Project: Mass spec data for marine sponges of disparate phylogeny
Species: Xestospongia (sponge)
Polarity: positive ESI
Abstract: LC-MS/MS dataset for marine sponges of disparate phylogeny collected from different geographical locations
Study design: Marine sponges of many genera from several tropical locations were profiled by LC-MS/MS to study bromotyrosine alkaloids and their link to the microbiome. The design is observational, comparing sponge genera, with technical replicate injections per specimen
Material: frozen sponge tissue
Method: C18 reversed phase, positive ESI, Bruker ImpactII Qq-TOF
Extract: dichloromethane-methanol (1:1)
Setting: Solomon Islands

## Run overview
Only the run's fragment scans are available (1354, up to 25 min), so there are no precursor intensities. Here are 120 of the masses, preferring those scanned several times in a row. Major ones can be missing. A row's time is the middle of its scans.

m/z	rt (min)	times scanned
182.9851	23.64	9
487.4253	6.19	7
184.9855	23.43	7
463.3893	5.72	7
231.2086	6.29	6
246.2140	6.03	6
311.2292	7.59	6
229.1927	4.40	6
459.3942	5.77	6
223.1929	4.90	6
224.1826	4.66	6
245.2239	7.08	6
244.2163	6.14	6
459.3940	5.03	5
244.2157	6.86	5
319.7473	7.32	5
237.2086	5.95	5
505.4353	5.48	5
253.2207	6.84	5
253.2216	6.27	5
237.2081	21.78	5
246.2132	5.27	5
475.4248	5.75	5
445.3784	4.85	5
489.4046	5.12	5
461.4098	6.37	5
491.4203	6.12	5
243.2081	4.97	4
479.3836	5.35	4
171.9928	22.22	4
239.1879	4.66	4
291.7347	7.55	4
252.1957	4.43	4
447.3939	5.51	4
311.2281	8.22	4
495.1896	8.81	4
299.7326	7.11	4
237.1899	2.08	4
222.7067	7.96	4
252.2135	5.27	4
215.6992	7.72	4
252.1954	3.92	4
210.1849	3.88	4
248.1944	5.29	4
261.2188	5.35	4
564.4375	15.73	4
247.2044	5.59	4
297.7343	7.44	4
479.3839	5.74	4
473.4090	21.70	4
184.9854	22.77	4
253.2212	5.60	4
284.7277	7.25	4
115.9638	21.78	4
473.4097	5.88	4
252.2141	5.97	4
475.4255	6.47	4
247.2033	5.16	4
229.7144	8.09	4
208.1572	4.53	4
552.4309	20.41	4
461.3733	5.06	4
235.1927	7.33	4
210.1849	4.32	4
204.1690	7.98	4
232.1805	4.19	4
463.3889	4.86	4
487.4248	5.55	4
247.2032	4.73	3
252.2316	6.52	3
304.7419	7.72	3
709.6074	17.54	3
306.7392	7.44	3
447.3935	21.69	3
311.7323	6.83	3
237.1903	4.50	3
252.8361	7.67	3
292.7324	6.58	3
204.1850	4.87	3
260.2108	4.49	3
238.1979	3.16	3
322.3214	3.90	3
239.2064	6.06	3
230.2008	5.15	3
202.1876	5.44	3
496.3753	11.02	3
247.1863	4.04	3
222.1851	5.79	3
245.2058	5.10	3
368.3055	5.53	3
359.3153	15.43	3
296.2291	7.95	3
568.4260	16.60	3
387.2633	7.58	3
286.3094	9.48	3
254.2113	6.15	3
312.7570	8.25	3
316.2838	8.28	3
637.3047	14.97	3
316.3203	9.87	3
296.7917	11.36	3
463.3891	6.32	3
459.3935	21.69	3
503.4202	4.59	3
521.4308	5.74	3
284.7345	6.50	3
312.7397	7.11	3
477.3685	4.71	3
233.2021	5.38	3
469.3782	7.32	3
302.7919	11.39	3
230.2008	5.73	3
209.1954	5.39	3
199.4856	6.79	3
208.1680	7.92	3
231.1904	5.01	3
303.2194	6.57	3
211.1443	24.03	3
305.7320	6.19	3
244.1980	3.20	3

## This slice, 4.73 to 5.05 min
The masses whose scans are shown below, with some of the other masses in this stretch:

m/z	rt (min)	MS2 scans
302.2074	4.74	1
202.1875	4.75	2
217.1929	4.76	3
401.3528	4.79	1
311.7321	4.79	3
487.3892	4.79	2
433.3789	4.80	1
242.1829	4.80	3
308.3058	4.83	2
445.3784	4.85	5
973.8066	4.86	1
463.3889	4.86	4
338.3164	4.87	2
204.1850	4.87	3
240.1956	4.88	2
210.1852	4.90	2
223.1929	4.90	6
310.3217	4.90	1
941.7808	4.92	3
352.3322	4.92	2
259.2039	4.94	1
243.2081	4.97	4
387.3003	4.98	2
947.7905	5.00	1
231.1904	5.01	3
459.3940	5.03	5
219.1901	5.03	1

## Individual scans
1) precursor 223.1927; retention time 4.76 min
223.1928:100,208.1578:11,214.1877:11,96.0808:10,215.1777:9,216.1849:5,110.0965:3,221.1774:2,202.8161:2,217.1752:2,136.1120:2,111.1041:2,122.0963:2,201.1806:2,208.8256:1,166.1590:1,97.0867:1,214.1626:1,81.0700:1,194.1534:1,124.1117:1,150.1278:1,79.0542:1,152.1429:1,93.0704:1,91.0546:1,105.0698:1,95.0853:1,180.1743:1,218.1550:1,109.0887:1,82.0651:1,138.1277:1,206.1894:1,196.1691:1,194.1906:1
Fragments with one fitting formula: 166.1590 C11H20N+, 152.1429 C10H18N+, 150.1278 C10H16N+, 138.1277 C9H16N+, 136.1120 C9H14N+, 124.1117 C8H14N+, 122.0963 C8H12N+, 110.0965 C7H12N+, 96.0808 C6H10N+, 82.0651 C5H8N+.

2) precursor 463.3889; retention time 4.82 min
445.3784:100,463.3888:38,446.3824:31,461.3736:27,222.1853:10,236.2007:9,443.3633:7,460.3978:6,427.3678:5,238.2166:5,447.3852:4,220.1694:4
Ion C28H51N2O3+, likely [M+H]+ of C28H50N2O3; structure open. (p = 0.99).
Possible structures for C28H50N2O3 [M+H]+ (probability): xestospongin B, OC12CCCCCCC3CCN4CCCC(CCCCCCC5CCN(CCC1)C2O5)C4O3: 0.16; other: 0.84
Assigned peaks: 463.3888: C28H51N2O3+ (precursor); 445.3784: C28H49N2O2+; 427.3678: C28H47N2O+; 238.2166: C15H28NO+; 236.2007: C15H26NO+; 222.1853: C14H24NO+; 220.1694: C14H22NO+

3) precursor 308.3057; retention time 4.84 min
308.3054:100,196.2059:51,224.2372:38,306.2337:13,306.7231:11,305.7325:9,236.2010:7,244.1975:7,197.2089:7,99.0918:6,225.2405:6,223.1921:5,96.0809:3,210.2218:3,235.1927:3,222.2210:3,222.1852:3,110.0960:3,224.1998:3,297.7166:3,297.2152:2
Ranked ion formulas (unconfirmed): C19H38N3+, score 0.11. Fragments with one fitting formula: 110.0960 C7H12N+, 99.0918 C5H11N2+, 96.0809 C6H10N+.

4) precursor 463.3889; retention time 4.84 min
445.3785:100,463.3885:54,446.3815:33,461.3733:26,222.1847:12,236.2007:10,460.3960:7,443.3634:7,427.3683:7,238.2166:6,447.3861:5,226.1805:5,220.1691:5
Ion C28H51N2O3+, likely [M+H]+ of C28H50N2O3; structure open. (p = 0.99).
Possible structures for C28H50N2O3 [M+H]+ (probability): xestospongin B, OC12CCCCCCC3CCN4CCCC(CCCCCCC5CCN(CCC1)C2O5)C4O3: 0.16; other: 0.84
Assigned peaks: 463.3885: C28H51N2O3+ (precursor); 445.3785: C28H49N2O2+; 427.3683: C28H47N2O+; 238.2166: C15H28NO+; 236.2007: C15H26NO+; 226.1805: C13H24NO2+; 222.1847: C14H24NO+; 220.1691: C14H22NO+

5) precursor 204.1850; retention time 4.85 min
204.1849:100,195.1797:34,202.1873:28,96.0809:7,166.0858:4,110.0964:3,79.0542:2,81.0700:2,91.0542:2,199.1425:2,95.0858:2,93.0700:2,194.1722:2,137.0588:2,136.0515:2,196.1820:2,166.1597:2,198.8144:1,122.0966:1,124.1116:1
Not annotated.

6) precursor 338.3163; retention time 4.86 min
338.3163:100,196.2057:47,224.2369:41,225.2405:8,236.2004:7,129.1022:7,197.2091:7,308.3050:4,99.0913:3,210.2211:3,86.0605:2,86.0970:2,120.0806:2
Ion formula probably C20H40N3O+. (p = 0.63).
Assigned peaks: 338.3163: C20H40N3O+ (precursor); 308.3050: C19H38N3+; 236.2004: C15H26NO+; 224.2369: C15H30N+; 210.2211: C14H28N+; 196.2057: C13H26N+; 129.1022: C6H13N2O+; 120.0806: C8H10N+; 99.0913: C5H11N2+; 86.0970: C5H12N+; 86.0605: C4H8NO+

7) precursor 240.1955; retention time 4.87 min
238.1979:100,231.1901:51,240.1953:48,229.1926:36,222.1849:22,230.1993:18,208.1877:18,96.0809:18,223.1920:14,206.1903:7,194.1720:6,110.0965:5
Ion formula probably C14H26NO2+. Some main peaks are unassigned, so the spectrum may be mixed.

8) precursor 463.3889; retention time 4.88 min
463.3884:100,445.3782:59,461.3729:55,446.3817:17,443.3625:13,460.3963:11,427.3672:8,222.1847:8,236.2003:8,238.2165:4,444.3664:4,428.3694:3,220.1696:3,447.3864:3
Ion C28H51N2O3+, likely [M+H]+ of C28H50N2O3; structure open.

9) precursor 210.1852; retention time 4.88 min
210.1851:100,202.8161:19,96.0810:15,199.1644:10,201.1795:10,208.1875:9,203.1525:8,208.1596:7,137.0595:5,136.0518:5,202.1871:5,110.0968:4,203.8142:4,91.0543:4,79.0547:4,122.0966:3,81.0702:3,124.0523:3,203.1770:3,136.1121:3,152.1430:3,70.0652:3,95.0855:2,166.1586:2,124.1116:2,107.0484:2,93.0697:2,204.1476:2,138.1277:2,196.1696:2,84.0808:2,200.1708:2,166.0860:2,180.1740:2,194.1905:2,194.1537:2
Ion formula probably C13H24NO+.

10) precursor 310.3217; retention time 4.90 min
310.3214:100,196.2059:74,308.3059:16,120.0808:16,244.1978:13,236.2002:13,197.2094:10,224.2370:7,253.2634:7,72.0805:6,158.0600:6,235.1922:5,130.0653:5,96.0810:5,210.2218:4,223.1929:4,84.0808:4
Ranked ion formulas (unconfirmed): C19H40N3+, score 0.10. Fragments with one fitting formula: 96.0810 C6H10N+, 84.0808 C5H10N+, 72.0805 C4H10N+.

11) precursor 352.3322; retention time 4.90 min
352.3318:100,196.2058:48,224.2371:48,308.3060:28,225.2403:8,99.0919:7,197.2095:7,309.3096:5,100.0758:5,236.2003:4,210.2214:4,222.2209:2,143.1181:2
Ranked ion formulas (unconfirmed): C21H42N3O+, score 0.65. If right, neutral C21H41N3O, [M+H]+. If C21H42N3O+: peaks explained: 308.3060 C19H38N3+, 236.2003 C15H26NO+, 224.2371 C15H30N+, 222.2209 C15H28N+, 210.2214 C14H28N+, 196.2058 C13H26N+, 143.1181 C7H15N2O+, 100.0758 C5H10NO+, 99.0919 C5H11N2+.

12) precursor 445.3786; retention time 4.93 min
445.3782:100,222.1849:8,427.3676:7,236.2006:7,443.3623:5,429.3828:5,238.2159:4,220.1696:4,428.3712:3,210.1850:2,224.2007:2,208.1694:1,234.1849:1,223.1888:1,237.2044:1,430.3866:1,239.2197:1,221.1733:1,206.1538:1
Elutes with scan 2, and the two masses fit one molecule, C28H50N2O3, as [M+H]+ there and [M+H-H2O]+ here. The ion is then C28H49N2O2+.
Assigned peaks: 445.3782: C28H49N2O2+ (precursor); 427.3676: C28H47N2O+; 238.2159: C15H28NO+; 236.2006: C15H26NO+; 234.1849: C15H24NO+; 224.2007: C14H26NO+; 222.1849: C14H24NO+; 220.1696: C14H22NO+; 210.1850: C13H24NO+; 208.1694: C13H22NO+; 206.1538: C13H20NO+

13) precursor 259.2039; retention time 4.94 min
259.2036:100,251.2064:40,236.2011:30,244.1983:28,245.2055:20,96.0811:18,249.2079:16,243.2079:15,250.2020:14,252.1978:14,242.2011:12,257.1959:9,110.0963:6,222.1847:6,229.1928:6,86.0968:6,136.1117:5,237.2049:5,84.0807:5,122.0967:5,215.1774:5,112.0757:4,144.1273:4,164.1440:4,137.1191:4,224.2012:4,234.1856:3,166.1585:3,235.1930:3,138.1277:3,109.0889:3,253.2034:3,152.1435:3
Mass differences fit CH2O to 229.1928. Fragments with one fitting formula: 96.0811 C6H10N+, 86.0968 C5H12N+.

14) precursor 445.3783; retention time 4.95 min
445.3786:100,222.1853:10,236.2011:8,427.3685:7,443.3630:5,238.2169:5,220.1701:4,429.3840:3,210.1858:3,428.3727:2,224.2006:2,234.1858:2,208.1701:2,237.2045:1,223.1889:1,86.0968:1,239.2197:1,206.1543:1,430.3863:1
Elutes with scan 2, and the two masses fit one molecule, C28H50N2O3, as [M+H]+ there and [M+H-H2O]+ here. So this ion is probably C28H49N2O2+.
Assigned peaks: 445.3786: C28H49N2O2+ (precursor); 427.3685: C28H47N2O+; 238.2169: C15H28NO+; 236.2011: C15H26NO+; 234.1858: C15H24NO+; 224.2006: C14H26NO+; 222.1853: C14H24NO+; 220.1701: C14H22NO+; 210.1858: C13H24NO+; 208.1701: C13H22NO+; 206.1543: C13H20NO+; 86.0968: C5H12N+

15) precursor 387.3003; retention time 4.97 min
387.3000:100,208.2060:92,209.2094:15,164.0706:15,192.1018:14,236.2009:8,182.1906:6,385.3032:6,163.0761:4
Ranked ion formulas (unconfirmed): C24H39N2O2+, score 0.79. If right, neutral C24H38N2O2, [M+H]+. If C24H39N2O2+: assigned product ions: 236.2009 C15H26NO+, 208.2060 C14H26N+, 192.1018 C11H14NO2+, 182.1906 C12H24N+, 164.0706 C9H10NO2+, 163.0761 C10H11O2+.

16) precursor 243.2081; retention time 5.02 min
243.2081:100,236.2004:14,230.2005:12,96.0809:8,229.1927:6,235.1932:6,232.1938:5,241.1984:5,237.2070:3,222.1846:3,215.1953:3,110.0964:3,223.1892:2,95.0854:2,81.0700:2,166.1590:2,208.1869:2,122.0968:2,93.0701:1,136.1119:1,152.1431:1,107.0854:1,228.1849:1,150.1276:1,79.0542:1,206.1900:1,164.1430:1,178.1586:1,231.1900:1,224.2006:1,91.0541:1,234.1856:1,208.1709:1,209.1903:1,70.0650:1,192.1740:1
Fragments with one fitting formula: 166.1590 C11H20N+, 152.1431 C10H18N+, 110.0964 C7H12N+, 107.0854 C8H11+, 96.0809 C6H10N+, 95.0854 C7H11+, 93.0701 C7H9+, 81.0700 C6H9+, 79.0542 C6H7+, 70.0650 C4H8N+.

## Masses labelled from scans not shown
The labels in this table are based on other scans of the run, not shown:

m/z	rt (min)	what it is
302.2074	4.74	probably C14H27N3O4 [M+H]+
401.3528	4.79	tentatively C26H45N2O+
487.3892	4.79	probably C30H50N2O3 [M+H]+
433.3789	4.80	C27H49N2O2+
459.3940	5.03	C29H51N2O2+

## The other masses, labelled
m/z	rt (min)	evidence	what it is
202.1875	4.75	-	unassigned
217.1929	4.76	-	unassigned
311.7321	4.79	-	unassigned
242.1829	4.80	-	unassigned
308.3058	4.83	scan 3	unassigned
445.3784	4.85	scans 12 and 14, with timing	probably [M+H-H2O]+ of the molecule that gives 463.3889 (C28H50N2O3)
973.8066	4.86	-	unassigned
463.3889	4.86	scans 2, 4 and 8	probably C28H50N2O3 [M+H]+
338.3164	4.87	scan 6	tentatively C20H40N3O+
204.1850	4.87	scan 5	unassigned
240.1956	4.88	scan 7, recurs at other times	tentatively C14H26NO2+ (the spectrum may be mixed) (perhaps background, or a peak's tail)
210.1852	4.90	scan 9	tentatively C13H24NO+
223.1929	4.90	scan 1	unassigned
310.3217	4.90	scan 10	unassigned
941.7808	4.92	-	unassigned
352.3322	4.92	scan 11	unassigned
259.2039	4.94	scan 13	unassigned
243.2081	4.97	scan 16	unassigned
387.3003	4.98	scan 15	unassigned
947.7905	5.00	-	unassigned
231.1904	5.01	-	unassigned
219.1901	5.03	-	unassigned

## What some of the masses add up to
- At 4.86 min, 2 masses probably come from one molecule, C28H50N2O3: 463.3889 [M+H]+ and 445.3784 [M+H-H2O]+.